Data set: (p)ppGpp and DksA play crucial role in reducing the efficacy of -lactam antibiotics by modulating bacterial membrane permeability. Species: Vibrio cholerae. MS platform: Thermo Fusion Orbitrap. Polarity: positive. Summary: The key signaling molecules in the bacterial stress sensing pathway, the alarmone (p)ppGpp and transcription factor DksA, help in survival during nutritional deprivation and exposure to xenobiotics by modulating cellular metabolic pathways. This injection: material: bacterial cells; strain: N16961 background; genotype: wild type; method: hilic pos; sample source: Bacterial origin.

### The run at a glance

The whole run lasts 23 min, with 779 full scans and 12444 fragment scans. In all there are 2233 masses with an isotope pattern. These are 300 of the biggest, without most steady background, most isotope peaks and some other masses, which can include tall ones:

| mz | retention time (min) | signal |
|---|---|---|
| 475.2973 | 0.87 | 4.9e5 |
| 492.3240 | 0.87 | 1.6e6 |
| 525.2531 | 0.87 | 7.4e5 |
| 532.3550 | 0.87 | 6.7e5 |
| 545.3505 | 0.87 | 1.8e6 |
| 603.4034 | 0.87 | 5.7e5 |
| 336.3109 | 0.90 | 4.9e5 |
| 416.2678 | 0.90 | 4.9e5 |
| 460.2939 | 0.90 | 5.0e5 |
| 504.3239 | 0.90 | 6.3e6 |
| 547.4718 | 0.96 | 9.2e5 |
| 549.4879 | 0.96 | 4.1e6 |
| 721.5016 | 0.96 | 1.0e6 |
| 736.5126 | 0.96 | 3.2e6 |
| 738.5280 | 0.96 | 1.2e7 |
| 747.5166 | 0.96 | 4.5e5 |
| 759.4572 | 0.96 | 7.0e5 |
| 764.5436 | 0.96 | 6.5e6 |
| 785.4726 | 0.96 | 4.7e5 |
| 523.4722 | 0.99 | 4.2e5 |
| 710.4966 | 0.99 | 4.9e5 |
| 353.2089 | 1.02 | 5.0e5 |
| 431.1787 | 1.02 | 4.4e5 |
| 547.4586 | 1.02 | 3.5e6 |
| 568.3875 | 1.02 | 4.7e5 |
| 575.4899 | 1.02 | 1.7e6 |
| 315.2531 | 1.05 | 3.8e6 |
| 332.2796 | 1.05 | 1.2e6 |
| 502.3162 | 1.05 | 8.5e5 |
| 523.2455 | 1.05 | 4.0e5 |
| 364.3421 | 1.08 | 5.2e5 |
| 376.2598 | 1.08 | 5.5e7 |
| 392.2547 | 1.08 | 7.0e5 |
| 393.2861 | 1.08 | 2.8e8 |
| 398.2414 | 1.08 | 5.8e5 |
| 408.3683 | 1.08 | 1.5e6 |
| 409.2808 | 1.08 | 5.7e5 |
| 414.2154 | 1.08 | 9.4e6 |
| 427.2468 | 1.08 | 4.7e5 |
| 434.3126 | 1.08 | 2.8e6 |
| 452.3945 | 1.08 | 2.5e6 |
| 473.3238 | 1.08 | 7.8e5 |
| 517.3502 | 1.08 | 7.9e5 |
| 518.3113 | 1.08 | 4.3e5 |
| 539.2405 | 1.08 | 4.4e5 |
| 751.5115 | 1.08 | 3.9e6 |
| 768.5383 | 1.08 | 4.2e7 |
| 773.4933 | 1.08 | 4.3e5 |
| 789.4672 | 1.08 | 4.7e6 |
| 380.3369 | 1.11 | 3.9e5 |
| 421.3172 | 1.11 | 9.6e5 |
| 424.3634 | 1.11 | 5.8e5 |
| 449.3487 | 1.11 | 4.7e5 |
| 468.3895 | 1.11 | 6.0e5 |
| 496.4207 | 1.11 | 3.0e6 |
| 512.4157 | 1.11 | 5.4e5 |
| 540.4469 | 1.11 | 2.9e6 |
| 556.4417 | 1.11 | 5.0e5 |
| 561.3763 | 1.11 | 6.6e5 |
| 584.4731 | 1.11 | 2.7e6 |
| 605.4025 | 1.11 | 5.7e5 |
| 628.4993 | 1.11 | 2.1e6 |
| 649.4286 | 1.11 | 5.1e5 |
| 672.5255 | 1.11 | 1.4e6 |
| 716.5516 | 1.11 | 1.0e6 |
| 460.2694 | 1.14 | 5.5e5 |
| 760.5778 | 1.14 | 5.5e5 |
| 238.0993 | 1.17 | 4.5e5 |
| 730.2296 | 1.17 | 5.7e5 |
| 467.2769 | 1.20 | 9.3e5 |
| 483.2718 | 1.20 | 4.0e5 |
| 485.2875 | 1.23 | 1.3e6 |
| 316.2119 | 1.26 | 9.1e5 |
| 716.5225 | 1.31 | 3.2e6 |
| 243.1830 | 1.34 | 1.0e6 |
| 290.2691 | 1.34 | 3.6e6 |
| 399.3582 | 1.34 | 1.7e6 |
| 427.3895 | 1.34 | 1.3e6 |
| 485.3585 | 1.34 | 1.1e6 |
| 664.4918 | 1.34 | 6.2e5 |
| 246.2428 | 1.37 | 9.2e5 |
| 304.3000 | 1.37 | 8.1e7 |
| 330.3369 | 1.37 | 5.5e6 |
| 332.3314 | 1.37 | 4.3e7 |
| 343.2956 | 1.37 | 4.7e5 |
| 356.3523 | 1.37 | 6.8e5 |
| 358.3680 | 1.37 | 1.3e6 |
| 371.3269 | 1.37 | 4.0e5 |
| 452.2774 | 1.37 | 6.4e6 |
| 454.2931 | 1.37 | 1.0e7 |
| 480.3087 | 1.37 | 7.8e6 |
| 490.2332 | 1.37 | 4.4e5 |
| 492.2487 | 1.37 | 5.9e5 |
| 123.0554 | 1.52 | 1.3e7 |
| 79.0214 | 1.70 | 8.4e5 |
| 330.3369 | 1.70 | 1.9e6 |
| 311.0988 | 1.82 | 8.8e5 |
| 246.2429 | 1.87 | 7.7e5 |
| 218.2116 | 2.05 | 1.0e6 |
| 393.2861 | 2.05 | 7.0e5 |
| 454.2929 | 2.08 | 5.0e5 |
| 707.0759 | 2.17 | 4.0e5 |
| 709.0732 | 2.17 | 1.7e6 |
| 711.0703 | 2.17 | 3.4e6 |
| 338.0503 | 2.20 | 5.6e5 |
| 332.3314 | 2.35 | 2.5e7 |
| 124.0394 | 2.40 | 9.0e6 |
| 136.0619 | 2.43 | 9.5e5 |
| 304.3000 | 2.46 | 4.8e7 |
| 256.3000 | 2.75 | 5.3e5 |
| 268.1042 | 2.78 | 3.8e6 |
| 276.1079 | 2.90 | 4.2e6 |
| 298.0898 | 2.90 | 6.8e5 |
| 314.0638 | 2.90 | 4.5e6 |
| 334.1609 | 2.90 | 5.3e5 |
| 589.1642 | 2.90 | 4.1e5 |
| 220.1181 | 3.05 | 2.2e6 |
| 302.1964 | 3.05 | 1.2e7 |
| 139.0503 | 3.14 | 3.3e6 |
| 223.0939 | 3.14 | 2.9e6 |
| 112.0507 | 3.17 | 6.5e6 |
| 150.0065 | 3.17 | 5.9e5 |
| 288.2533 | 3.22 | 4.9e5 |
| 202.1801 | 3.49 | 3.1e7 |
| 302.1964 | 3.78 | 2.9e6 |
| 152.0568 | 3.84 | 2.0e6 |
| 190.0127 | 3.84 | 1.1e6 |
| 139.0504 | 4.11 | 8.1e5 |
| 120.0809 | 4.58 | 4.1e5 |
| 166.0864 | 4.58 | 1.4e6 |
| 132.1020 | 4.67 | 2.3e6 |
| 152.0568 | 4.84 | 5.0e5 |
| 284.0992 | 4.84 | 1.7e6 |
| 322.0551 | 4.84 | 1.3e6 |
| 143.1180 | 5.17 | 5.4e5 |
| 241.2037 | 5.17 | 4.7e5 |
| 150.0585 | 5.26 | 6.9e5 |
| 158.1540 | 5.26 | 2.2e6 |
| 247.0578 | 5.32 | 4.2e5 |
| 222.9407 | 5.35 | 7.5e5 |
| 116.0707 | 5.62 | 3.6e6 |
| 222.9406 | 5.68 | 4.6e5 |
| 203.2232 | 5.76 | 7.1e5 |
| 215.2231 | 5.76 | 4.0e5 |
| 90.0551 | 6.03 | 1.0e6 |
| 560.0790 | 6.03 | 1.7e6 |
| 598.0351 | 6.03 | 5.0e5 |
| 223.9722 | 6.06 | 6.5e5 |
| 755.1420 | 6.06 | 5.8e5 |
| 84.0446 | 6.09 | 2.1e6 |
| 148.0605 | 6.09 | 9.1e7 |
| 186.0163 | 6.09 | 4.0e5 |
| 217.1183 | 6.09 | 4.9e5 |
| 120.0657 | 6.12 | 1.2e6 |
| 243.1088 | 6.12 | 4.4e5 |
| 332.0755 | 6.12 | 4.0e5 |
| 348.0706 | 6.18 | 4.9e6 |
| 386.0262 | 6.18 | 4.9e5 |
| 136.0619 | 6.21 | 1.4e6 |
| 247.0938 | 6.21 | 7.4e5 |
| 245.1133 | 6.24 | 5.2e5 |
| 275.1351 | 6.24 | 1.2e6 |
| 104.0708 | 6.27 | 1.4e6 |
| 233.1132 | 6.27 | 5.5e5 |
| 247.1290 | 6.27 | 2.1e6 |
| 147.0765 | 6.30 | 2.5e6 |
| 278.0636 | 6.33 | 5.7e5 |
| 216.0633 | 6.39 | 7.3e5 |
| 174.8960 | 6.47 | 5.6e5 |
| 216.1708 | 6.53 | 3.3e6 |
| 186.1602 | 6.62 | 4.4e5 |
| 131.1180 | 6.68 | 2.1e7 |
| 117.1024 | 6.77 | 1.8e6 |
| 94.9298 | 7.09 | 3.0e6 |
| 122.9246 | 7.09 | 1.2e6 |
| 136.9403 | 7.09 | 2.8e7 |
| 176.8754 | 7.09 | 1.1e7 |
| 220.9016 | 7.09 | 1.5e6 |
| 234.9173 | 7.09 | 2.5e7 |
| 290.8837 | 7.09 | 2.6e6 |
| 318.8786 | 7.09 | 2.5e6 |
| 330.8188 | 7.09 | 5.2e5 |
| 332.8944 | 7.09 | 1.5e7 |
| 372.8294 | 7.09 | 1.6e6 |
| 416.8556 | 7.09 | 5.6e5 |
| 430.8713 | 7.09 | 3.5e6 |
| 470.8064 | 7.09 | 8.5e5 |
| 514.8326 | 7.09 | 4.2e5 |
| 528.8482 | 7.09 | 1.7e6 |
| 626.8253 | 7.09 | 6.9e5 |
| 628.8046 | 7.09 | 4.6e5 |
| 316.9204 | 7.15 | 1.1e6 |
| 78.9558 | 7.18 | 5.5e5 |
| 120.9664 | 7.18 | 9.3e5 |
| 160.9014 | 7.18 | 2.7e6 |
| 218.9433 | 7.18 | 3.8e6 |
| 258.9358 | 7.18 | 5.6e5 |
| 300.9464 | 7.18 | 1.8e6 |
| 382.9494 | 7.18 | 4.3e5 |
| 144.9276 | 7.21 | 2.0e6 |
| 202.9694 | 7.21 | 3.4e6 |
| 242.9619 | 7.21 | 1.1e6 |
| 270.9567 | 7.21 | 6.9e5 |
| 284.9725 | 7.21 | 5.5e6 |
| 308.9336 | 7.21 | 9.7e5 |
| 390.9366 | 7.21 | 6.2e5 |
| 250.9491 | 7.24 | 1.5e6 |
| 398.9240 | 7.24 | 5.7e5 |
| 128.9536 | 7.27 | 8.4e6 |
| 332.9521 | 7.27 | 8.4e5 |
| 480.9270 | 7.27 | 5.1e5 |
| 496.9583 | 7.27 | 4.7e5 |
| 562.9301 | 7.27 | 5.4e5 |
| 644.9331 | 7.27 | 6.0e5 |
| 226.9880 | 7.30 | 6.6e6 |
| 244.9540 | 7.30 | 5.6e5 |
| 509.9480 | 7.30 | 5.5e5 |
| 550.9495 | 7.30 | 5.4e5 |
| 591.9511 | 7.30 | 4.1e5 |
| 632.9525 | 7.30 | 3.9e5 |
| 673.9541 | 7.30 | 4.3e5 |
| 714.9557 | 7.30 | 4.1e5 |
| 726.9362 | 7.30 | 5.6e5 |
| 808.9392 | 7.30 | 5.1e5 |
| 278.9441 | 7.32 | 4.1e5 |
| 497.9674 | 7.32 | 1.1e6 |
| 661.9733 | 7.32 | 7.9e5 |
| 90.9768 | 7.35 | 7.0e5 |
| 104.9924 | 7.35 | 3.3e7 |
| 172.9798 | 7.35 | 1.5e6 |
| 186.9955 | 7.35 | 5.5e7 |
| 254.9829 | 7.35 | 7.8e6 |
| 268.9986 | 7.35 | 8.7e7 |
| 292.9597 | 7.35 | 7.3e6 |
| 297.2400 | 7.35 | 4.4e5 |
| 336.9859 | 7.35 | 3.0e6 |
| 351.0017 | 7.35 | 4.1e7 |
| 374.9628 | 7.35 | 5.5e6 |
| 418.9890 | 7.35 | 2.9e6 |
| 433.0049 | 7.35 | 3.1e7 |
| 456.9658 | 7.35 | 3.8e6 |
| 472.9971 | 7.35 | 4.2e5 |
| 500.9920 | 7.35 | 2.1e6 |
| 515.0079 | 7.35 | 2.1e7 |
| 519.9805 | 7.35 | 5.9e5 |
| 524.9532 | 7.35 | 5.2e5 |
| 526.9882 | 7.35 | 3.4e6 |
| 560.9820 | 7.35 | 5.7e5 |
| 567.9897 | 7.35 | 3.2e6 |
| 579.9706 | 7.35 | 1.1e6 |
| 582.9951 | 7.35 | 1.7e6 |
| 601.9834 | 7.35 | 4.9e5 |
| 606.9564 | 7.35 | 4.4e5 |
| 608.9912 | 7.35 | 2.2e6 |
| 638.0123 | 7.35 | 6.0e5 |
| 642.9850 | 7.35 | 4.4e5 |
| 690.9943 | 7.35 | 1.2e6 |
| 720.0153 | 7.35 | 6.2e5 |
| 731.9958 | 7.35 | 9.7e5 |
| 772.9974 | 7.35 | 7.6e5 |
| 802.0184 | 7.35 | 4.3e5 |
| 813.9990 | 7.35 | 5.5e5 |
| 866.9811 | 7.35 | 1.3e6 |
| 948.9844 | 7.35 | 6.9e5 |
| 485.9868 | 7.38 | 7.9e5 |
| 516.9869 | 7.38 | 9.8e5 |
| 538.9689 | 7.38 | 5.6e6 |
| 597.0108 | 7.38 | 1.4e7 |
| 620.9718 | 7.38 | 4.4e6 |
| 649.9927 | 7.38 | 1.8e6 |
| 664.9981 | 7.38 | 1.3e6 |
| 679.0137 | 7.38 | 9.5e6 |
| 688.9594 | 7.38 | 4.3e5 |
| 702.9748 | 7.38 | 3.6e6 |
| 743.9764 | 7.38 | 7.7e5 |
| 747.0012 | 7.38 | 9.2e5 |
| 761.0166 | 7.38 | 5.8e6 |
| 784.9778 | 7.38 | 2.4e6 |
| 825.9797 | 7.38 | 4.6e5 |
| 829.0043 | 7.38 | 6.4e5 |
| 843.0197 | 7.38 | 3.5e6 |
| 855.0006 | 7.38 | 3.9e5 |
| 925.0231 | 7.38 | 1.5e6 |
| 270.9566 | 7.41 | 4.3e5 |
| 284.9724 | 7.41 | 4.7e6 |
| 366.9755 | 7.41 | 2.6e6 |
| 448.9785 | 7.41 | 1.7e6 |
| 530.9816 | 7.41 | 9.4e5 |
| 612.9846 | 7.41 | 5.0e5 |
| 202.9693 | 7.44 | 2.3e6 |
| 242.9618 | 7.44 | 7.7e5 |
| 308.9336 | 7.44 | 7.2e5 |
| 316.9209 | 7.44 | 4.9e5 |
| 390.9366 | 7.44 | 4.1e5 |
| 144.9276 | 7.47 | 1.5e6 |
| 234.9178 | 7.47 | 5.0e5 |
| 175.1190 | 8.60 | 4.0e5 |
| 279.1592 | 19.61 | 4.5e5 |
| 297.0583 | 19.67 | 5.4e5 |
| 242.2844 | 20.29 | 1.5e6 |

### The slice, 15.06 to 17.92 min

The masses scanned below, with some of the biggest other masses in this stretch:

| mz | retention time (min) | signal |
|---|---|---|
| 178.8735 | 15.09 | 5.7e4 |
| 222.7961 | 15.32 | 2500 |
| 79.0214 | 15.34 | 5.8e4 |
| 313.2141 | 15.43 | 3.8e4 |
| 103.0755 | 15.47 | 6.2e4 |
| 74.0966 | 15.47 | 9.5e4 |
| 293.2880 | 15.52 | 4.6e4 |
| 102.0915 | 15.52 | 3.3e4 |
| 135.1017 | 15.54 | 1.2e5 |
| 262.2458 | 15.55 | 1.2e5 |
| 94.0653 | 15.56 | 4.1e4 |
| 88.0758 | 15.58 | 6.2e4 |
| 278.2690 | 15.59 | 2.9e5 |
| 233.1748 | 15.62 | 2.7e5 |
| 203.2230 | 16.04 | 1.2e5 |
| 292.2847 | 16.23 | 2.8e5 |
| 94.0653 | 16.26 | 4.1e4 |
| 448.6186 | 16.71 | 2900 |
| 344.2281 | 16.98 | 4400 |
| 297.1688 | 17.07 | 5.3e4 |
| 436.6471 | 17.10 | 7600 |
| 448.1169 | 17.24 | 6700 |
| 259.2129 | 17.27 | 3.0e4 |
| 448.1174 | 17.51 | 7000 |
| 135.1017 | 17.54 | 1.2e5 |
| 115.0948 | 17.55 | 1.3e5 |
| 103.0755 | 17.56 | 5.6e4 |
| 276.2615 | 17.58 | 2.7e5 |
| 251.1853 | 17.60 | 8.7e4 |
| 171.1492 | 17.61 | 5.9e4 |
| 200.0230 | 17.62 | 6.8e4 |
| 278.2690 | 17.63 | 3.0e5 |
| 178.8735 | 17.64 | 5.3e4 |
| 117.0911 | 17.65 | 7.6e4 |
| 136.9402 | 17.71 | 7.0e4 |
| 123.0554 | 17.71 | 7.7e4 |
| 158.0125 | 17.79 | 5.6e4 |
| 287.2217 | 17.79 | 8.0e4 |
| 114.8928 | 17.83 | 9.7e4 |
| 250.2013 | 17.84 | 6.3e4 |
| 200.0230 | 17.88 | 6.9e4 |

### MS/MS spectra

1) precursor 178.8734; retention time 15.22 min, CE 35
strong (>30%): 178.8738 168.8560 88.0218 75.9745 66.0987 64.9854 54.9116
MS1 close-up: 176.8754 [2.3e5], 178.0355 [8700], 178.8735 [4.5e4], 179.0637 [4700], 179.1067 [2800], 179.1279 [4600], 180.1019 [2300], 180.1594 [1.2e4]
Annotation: Likely inorganic or metal-containing ion. Confidence 0.65.

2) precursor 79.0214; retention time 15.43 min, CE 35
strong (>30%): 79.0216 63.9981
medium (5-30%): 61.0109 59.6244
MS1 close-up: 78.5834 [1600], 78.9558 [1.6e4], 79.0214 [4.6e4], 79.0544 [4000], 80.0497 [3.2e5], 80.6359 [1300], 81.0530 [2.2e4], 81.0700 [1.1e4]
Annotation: [M+H]+ of C2H6OS; best candidate, uncertain: Dimethyl sulfoxide, C[S+](C)[O-]. Confidence 0.69.
Assigned peaks:
61.0109: C2H5S+ (H2O lost)
79.0216: precursor
Ranked candidates for C2H6OS [M+H]+:
Dimethyl sulfoxide, C[S+](C)[O-] (0.69)
not listed (0.31)

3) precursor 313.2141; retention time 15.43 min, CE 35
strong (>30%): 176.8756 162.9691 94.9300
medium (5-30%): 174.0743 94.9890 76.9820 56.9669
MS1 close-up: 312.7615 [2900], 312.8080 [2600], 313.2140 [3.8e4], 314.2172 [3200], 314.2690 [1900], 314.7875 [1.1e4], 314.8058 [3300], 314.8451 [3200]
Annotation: The ion is C16H34KO3+. This ion alone may not settle the call. Much of the strong signal is not assigned to this ion.

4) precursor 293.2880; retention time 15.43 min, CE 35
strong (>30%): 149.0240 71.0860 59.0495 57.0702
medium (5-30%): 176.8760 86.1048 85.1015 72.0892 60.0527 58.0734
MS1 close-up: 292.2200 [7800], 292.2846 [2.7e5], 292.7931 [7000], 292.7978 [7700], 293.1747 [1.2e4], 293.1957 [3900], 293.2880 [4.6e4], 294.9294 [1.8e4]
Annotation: Ion C16H38NO3+, likely [M+NH4]+ of C16H34O3; structure open. What was isolated is the M+1 isotope of that ion. Confidence 0.89.

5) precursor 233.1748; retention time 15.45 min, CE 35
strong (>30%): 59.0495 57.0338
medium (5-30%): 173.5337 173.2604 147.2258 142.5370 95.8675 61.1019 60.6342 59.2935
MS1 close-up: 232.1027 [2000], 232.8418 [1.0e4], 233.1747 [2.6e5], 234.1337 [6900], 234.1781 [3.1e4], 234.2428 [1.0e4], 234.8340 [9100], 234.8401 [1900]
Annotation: The ion is C12H25O4+. Confidence 0.97.
Assigned peaks:
57.0338: C3H5O+
59.0495: C3H7O+
Ranked candidates:
CC=COC(C)COCC(C)OCC(C)O as [M+H]+ (in silico) (0.04)
CC=COCC(C)OCC(C)OCC(C)O as [M+H]+ (0.03)
Tetrapropylene glycol, CC(O)COC(C)COC(C)COC(C)CO as [M+H-H2O]+ (0.03)
not listed (0.90)

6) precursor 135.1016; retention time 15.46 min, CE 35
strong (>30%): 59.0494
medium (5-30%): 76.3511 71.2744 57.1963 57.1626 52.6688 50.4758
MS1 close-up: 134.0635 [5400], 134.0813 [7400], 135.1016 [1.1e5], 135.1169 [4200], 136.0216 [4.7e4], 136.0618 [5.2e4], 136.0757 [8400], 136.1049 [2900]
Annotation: The ion is C6H15O3+. A better scan would help confirm this. Much of the strong signal is not assigned to this ion.

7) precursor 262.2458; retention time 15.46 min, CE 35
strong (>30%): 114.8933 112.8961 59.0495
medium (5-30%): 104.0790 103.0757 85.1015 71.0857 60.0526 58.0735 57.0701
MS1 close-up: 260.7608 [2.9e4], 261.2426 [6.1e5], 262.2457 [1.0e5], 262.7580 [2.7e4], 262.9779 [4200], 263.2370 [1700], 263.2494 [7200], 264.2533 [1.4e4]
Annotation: The ion is C15H33O3+. What was isolated is the M+1 isotope of that ion.

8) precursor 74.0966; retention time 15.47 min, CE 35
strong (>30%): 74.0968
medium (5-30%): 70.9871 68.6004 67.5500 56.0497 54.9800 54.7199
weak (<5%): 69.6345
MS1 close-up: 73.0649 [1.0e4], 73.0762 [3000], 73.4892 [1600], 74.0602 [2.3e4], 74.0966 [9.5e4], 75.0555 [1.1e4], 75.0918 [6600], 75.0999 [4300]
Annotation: Tentative composition C4H12N+.

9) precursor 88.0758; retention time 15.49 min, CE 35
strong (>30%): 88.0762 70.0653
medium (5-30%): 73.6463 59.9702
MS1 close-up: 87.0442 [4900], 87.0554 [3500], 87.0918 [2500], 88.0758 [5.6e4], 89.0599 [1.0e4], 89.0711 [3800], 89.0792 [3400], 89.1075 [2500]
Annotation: Ion C4H10NO+, likely [M+H]+ of C4H9NO; structure open. A better scan would help confirm this. Confidence 0.91.
Assigned peaks:
70.0653: C4H8N+ (H2O lost)
88.0762: precursor

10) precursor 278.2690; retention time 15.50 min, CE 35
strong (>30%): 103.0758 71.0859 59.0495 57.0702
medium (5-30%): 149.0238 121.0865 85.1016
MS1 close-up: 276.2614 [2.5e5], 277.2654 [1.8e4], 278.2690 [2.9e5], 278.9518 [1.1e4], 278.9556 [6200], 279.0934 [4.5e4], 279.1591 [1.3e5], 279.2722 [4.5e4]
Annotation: Tentatively 1-[2-(2-methoxyethoxy)ethoxy]decane, CCCCCCCCCCOCCOCCOC or a related isomer (C15H32O3, [M+NH4]+). Confidence 0.52.
Assigned peaks:
57.0702: C4H9+
59.0495: C3H7O+
71.0859: C5H11+
85.1016: C6H13+
103.0758: C5H11O2+
121.0865: C5H13O3+

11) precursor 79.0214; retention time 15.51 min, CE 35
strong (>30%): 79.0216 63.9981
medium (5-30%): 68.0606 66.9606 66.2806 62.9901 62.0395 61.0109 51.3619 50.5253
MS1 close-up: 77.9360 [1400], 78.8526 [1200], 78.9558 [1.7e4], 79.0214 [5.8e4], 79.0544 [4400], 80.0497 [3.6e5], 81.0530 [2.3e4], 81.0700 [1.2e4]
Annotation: [M+H]+ of C2H6OS; probably Dimethyl sulfoxide, C[S+](C)[O-] or a near isomer. Confidence 0.83.
Assigned peaks:
61.0109: C2H5S+ (H2O lost)
62.9901: CH3OS+ (CH4 lost)
79.0216: precursor
Ranked candidates for C2H6OS [M+H]+:
Dimethyl sulfoxide, C[S+](C)[O-] (0.45)
not listed (0.55)

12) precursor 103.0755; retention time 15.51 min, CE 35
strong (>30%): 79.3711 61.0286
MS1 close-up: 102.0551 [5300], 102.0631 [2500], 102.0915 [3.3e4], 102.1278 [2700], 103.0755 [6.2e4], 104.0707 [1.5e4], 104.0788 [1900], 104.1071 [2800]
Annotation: Ion C5H11O2+, likely [M+H]+ of C5H10O2; structure open. A better scan would help confirm this. Confidence 0.78.
Assigned peaks:
61.0286: C2H5O2+ (C3H6 lost)
Ranked candidates for C5H10O2 [M+H]+:
Propyl acetate, CCCOC(C)=O (0.37)
Isopropyl acetate, CC(=O)OC(C)C (0.17)
isovalerate, CC(C)CC(=O)O (0.06)
not listed (0.40)

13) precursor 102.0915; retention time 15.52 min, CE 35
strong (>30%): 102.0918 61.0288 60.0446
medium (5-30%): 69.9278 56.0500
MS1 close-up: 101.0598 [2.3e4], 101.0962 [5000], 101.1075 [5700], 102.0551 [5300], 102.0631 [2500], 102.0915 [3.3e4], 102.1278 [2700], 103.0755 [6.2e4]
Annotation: The ion is C5H12NO+.

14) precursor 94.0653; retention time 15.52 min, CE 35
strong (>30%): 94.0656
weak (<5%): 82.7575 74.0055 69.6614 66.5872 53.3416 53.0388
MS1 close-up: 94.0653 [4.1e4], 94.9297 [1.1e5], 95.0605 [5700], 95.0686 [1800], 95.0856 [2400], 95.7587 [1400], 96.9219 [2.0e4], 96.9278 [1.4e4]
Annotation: The ion is C6H8N+. A better scan would help confirm this.

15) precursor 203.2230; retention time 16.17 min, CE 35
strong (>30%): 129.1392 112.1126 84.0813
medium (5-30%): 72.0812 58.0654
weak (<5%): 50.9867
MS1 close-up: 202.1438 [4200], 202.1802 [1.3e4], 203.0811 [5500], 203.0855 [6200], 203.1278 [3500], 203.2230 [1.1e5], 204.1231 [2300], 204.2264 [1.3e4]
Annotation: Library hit: Spermine; C10H26N4; [M+H]+; NCCCNCCCCNCCCN. (Organic nitrogen compounds > Organonitrogen compounds).
Assigned peaks:
58.0654: C3H8N+
72.0812: C4H10N+
84.0813: C5H10N+
129.1392: C7H17N2+ (piece *CCCCNCCCN)

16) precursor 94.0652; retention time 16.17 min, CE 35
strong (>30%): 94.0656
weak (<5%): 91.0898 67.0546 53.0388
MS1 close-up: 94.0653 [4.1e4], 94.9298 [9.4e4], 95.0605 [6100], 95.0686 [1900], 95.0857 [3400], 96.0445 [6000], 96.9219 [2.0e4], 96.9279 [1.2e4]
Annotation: The ion is C6H8N+. Confidence 1.00.
Assigned peaks:
53.0388: C4H5+ (C2H3N lost)
67.0546: C5H7+ (HCN lost)
94.0656: precursor

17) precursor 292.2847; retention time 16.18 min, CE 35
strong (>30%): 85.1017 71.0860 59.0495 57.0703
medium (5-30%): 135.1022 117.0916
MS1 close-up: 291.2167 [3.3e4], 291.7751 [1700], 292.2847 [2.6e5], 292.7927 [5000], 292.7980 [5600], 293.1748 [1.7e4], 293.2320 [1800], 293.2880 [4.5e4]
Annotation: Ion C16H38NO3+, likely [M+NH4]+ of C16H34O3; structure open. Confidence 0.95.
Assigned peaks:
57.0703: C4H9+
59.0495: C3H7O+
71.0860: C5H11+
85.1017: C6H13+
117.0916: C6H13O2+
135.1022: C6H15O3+

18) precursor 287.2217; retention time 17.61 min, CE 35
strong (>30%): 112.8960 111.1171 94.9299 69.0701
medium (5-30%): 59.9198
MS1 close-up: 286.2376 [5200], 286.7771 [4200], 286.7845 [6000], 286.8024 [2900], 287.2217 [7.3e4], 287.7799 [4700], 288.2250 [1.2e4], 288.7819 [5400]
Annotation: [M+H]+ of C16H30O4, probably 2,2,4-Trimethyl-1,3-pentadienol diisobutyrate, CC(C)C(=O)OCC(C)(C)C(OC(=O)C(C)C)C(C)C. Confidence 0.88.
Assigned peaks:
69.0701: C5H9+
111.1171: C8H15+
Ranked candidates for C16H30O4 [M+H]+:
2,2,4-Trimethyl-1,3-pentadienol diisobutyrate, CC(C)C(=O)OCC(C)(C)C(OC(=O)C(C)C)C(C)C (0.88)
not listed (0.12)

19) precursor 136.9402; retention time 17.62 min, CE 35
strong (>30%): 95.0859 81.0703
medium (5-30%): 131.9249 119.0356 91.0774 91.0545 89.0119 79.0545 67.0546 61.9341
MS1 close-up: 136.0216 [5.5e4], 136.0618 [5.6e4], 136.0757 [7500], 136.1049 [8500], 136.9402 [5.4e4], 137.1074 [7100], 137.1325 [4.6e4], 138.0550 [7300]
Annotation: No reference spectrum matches. Formula: undetermined. The spectrum may be mixed.

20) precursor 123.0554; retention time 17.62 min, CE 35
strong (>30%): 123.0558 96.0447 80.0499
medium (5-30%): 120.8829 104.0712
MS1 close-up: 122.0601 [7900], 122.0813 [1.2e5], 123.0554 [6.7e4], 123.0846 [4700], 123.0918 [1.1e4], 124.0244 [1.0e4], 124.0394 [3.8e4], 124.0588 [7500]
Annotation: Tentatively Isonicotinamide, NC(=O)c1ccncc1 or a related isomer (C6H6N2O, [M+H]+). Confidence 0.53.
Assigned peaks:
80.0499: C5H6N+ (HNCO lost)
96.0447: C5H6NO+ (HCN lost)
123.0558: precursor

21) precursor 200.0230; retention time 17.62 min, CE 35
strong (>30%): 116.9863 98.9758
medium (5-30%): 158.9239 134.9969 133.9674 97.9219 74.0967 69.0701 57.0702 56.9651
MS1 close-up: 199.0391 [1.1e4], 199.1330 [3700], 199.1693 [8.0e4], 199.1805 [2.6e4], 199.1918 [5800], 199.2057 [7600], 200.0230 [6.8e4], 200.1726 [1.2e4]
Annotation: Likely inorganic or metal-containing ion. Confidence 0.80.

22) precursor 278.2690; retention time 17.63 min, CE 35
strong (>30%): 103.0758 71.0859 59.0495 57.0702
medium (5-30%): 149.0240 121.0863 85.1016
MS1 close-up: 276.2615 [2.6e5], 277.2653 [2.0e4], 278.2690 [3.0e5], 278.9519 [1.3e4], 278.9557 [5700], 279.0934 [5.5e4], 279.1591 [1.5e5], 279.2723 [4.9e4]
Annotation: Tentatively 1-[2-(2-methoxyethoxy)ethoxy]decane, CCCCCCCCCCOCCOCCOC or a related isomer (C15H32O3, [M+NH4]+). Confidence 0.52. Likely class: Organooxygen compounds.
Assigned peaks:
57.0702: C4H9+
59.0495: C3H7O+
71.0859: C5H11+
85.1016: C6H13+
103.0758: C5H11O2+
121.0863: C5H13O3+

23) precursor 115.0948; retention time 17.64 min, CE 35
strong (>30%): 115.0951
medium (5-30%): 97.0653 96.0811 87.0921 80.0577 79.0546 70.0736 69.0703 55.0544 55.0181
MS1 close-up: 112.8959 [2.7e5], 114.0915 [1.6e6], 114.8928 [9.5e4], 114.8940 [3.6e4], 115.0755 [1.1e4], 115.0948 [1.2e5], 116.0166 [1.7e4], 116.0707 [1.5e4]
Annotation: [M+H]+ of C6H11NO; best candidate, uncertain: Caprolactam, OC1=NCCCCC1. What was isolated is the M+1 isotope of that ion. Confidence 0.68. The spectrum may be mixed.

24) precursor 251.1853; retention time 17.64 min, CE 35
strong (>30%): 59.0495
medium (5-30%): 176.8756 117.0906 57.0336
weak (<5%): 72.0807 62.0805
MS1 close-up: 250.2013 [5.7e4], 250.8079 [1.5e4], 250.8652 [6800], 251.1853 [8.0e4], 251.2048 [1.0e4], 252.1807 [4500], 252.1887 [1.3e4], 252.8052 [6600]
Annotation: [M+H]+ of C12H26O5; best candidate, uncertain: Tetrapropylene glycol, CC(O)COC(C)COC(C)COC(C)CO. Confidence 0.53. Likely class: Organooxygen compounds.
Assigned peaks:
57.0336: C3H5O+
59.0495: C3H7O+
117.0906: C6H13O2+
Ranked candidates for C12H26O5 [M+H]+:
Tetrapropylene glycol, CC(O)COC(C)COC(C)COC(C)CO (0.53)
CC(O)COC(C)COCC(C)OCC(C)O (0.06)
1-[2-[2-(2-hydroxypropoxy)propoxy]propoxy]propan-2-ol, CC(O)COCC(C)OCC(C)OCC(C)O (0.05)
CC(O)COCC(C)OC(C)COCC(C)O (0.05)
3-[3-[3-(3-hydroxypropoxy)propoxy]propoxy]propan-1-ol, OCCCOCCCOCCCOCCCO (0.05)
not listed (0.26)

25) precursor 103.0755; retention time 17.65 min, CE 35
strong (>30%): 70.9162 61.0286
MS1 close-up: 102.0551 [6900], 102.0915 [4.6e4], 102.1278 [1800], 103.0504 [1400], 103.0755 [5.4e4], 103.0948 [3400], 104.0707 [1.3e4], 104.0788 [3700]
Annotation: Ion C5H11O2+, likely [M+H]+ of C5H10O2; structure open. A better scan would help confirm this. Confidence 0.78.
Assigned peaks:
61.0286: C2H5O2+ (C3H6 lost)
Ranked candidates for C5H10O2 [M+H]+:
Propyl acetate, CCCOC(C)=O (0.37)
Isopropyl acetate, CC(=O)OC(C)C (0.16)
isovalerate, CC(C)CC(=O)O (0.05)
not listed (0.42)

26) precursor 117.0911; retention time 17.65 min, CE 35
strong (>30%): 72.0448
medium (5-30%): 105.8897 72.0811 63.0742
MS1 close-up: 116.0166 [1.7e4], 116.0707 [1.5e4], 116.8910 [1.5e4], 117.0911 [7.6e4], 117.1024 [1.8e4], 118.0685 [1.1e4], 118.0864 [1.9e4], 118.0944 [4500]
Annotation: Ion C6H13O2+, likely [M+H]+ of C6H12O2; structure open. Much of the strong signal is not assigned to this ion.

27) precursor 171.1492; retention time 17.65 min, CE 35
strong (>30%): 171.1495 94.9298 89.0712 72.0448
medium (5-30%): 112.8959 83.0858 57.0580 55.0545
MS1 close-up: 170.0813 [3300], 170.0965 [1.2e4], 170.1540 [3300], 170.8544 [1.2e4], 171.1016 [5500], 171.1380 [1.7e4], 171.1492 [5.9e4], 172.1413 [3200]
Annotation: [M+H]+ of C9H18N2O; best candidate, uncertain: 3-Cyclohexyl-1,1-dimethylurea, CN(C)C(=O)NC1CCCCC1. Confidence 0.60.
Assigned peaks:
55.0545: C4H7+
72.0448: C3H6NO+ (C6H13N lost)
83.0858: C6H11+ (C3H8N2O lost)
89.0712: C3H9N2O+ (C6H10 lost)
171.1495: precursor
Ranked candidates for C9H18N2O [M+H]+:
3-Cyclohexyl-1,1-dimethylurea, CN(C)C(=O)NC1CCCCC1 (0.60)
N,N,4,4,6-pentamethyl-5,6-dihydro-1,3-oxazin-2-amine, CC1CC(C)(C)N=C(N(C)C)O1 (0.05)
not listed (0.35)

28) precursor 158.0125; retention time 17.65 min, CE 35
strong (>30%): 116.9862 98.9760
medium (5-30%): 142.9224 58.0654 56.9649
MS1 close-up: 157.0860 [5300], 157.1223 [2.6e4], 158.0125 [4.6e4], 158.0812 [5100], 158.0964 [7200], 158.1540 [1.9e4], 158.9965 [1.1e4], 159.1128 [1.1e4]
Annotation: Likely inorganic or metal-containing ion. Confidence 0.65.

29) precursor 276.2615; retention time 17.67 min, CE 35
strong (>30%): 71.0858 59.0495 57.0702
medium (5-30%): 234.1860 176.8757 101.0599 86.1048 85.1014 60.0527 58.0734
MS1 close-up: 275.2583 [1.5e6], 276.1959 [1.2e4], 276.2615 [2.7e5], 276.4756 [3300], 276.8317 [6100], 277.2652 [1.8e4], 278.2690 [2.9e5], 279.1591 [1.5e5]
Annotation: Ion C16H35O3+, likely [M+H]+ of C16H34O3; structure open. What was isolated is the M+1 isotope of that ion. Confidence 0.92.

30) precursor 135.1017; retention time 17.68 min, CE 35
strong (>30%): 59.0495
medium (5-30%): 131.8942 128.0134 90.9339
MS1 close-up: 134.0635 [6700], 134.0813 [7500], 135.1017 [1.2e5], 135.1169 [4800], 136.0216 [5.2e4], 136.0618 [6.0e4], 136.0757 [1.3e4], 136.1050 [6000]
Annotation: Ion C6H15O3+, likely [M+H]+ of C6H14O3; structure open. Confidence 0.83.
Assigned peaks:
59.0495: C3H7O+ (C3H8O2 lost)
Ranked candidates for C6H14O3 [M+H]+:
1,2,6-Hexanetriol, OCCCCC(O)CO (0.35)
Diglyme, COCCOCCOC (0.13)
poly(propylene glycol) macromolecule, CC(O)COC(C)CO (0.06)
not listed (0.46)

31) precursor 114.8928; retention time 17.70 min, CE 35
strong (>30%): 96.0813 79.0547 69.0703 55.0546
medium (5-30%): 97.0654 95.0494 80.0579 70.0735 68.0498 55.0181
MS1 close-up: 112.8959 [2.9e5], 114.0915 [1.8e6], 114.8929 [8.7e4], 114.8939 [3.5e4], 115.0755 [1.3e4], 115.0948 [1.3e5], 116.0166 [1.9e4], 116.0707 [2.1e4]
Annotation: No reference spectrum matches. Formula: undetermined. The spectrum may be mixed.

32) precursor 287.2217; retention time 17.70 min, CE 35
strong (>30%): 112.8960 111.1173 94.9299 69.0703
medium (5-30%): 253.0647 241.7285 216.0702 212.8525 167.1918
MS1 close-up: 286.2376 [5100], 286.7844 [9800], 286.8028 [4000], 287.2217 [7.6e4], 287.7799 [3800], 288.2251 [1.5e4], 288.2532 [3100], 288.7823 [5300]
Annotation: [M+H]+ of C16H30O4, probably 2,2,4-Trimethyl-1,3-pentadienol diisobutyrate, CC(C)C(=O)OCC(C)(C)C(OC(=O)C(C)C)C(C)C. Much of the strong signal is not assigned to this ion.

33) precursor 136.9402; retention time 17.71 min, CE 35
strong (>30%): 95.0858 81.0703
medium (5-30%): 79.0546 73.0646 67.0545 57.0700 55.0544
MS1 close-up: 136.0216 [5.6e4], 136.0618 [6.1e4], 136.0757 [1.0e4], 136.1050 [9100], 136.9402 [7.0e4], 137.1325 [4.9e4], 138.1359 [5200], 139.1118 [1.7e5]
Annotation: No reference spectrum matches. Formula: undetermined. The spectrum may be mixed.

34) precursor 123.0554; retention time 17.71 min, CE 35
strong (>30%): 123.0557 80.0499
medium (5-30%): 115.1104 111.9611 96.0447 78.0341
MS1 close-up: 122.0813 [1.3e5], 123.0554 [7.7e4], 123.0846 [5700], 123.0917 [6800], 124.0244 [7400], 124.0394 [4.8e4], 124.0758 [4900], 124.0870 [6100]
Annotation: [M+H]+ of C6H6N2O; probably Nicotinamide, NC(=O)c1cccnc1 or a near isomer. Confidence 0.71. Likely class: Pyridines and derivatives.
Assigned peaks:
78.0341: C5H4N+ (CH3NO lost)
80.0499: C5H6N+ (HNCO lost)
96.0447: C5H6NO+ (HCN lost)
123.0557: precursor
Ranked candidates for C6H6N2O [M+H]+:
Nicotinamide, NC(=O)c1cccnc1 (0.44)
not listed (0.56)

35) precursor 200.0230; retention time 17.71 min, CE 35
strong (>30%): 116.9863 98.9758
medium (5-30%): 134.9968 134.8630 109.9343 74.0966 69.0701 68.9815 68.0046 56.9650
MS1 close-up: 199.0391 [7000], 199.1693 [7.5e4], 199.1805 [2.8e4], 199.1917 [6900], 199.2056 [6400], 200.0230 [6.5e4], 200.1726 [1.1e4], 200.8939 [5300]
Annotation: Likely inorganic or metal-containing ion. Confidence 0.80.

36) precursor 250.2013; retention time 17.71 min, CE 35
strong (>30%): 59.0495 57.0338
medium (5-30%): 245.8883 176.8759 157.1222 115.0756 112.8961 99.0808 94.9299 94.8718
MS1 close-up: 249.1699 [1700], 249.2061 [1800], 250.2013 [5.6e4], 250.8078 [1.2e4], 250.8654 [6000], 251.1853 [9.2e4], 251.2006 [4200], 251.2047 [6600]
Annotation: Ion C12H28NO4+, likely [M+NH4]+ of C12H24O4; structure open. A better scan would help confirm this. Confidence 0.76.
Assigned peaks:
57.0338: C3H5O+
59.0495: C3H7O+
99.0808: C6H11O+
115.0756: C6H11O2+
157.1222: C9H17O2+
Ranked candidates for C12H24O4 [M+NH4]+:
C=CCOCC(C)OCC(C)OCC(C)O (0.31)
2-[2-(2-prop-2-enoxypropoxy)propoxy]propan-1-ol, C=CCOC(C)COC(C)COC(C)CO (0.07)
not listed (0.62)

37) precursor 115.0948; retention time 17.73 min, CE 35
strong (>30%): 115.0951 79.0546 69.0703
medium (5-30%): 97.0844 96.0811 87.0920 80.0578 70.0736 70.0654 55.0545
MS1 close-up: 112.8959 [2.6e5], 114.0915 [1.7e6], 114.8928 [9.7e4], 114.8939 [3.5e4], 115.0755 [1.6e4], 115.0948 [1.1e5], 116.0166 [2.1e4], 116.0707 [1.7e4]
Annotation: [M+H]+ of C6H11NO; best candidate, uncertain: Caprolactam, OC1=NCCCCC1. What was isolated is the M+1 isotope of that ion. Confidence 0.68. The spectrum may be mixed.

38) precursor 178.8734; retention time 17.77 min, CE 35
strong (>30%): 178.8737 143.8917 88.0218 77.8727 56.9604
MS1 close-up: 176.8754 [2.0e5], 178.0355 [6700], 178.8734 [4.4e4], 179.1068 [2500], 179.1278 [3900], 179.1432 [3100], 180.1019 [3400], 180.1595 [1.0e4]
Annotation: Likely inorganic or metal-containing ion. Confidence 0.65.

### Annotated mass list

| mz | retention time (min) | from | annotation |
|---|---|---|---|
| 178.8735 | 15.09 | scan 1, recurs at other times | probably an inorganic or metal-containing ion (perhaps background, or a peak's tail) |
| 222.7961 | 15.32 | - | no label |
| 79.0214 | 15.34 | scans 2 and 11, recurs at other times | likely Dimethyl sulfoxide or an isomer, C2H6OS [M+H]+, usually a lab contaminant (perhaps background, or a peak's tail) |
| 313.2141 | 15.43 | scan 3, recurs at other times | probably C16H34KO3+ (the spectrum may be mixed) (perhaps background, or a peak's tail) |
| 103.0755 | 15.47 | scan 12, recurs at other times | probably C5H10O2 [M+H]+ (perhaps background, or a peak's tail) |
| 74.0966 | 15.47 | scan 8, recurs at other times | tentatively C4H12N+ (perhaps background, or a peak's tail) |
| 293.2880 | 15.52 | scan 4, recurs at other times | perhaps an isotope peak of C16H38NO3+ (perhaps background, or a peak's tail) |
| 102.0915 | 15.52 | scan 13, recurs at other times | probably C5H12NO+ (perhaps background, or a peak's tail) |
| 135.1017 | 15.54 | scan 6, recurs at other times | probably C6H15O3+ (the spectrum may be mixed) (perhaps background, or a peak's tail) |
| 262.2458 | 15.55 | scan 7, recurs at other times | perhaps an isotope peak of C15H33O3+ (perhaps background, or a peak's tail) |
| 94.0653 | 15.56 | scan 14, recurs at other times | probably C6H8N+ (perhaps background, or a peak's tail) |
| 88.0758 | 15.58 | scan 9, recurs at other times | probably C4H9NO [M+H]+ (perhaps background, or a peak's tail) |
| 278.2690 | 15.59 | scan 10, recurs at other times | tentatively 1-[2-(2-methoxyethoxy)ethoxy]decane or an isomer, C15H32O3 [M+NH4]+, usually a lab contaminant (perhaps background, or a peak's tail) |
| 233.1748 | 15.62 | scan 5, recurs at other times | C12H25O4+ (perhaps background, or a peak's tail) |
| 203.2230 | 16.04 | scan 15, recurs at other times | putatively Spermine, C10H26N4 [M+H]+ (perhaps background, or a peak's tail) |
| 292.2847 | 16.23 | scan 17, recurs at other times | probably C16H34O3 [M+NH4]+ (perhaps background, or a peak's tail) |
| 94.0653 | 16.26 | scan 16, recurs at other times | C6H8N+ (perhaps background, or a peak's tail) |
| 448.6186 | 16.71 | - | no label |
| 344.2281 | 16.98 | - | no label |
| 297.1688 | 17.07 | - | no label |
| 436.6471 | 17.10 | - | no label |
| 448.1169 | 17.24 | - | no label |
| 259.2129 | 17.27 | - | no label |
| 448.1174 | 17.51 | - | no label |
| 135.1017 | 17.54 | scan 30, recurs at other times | probably C6H14O3 [M+H]+ (perhaps background, or a peak's tail) |
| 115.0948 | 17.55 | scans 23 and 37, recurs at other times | perhaps an isotope peak of C6H12NO+ (perhaps background, or a peak's tail) |
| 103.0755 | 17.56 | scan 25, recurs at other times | probably C5H10O2 [M+H]+ (perhaps background, or a peak's tail) |
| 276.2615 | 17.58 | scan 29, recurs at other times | perhaps an isotope peak of C16H35O3+ (perhaps background, or a peak's tail) |
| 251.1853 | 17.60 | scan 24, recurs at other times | tentatively Tetrapropylene glycol, C12H26O5 [M+H]+, usually a lab contaminant (perhaps background, or a peak's tail) |
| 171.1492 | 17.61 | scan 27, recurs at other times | tentatively 3-Cyclohexyl-1,1-dimethylurea, C9H18N2O [M+H]+ (perhaps background, or a peak's tail) |
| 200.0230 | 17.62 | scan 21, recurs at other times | probably an inorganic or metal-containing ion (perhaps background, or a peak's tail) |
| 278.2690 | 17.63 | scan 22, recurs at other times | tentatively 1-[2-(2-methoxyethoxy)ethoxy]decane or an isomer, C15H32O3 [M+NH4]+, usually a lab contaminant (perhaps background, or a peak's tail) |
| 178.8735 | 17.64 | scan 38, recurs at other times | probably an inorganic or metal-containing ion (perhaps background, or a peak's tail) |
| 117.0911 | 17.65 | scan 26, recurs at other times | probably C6H12O2 [M+H]+ (the spectrum may be mixed) (perhaps background, or a peak's tail) |
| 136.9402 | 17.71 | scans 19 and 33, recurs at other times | no label (perhaps background, or a peak's tail) |
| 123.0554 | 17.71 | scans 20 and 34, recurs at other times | likely Nicotinamide or an isomer, C6H6N2O [M+H]+ (perhaps background, or a peak's tail) |
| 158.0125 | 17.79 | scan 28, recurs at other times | probably an inorganic or metal-containing ion (perhaps background, or a peak's tail) |
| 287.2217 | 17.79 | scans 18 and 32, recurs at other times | likely 2,2,4-Trimethyl-1,3-pentadienol diisobutyrate, C16H30O4 [M+H]+, usually a lab contaminant (perhaps background, or a peak's tail) |
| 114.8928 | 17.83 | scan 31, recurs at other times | no label (perhaps background, or a peak's tail) |
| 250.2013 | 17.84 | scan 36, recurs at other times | probably C12H24O4 [M+NH4]+ (perhaps background, or a peak's tail) |
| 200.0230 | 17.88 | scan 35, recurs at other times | probably an inorganic or metal-containing ion (perhaps background, or a peak's tail) |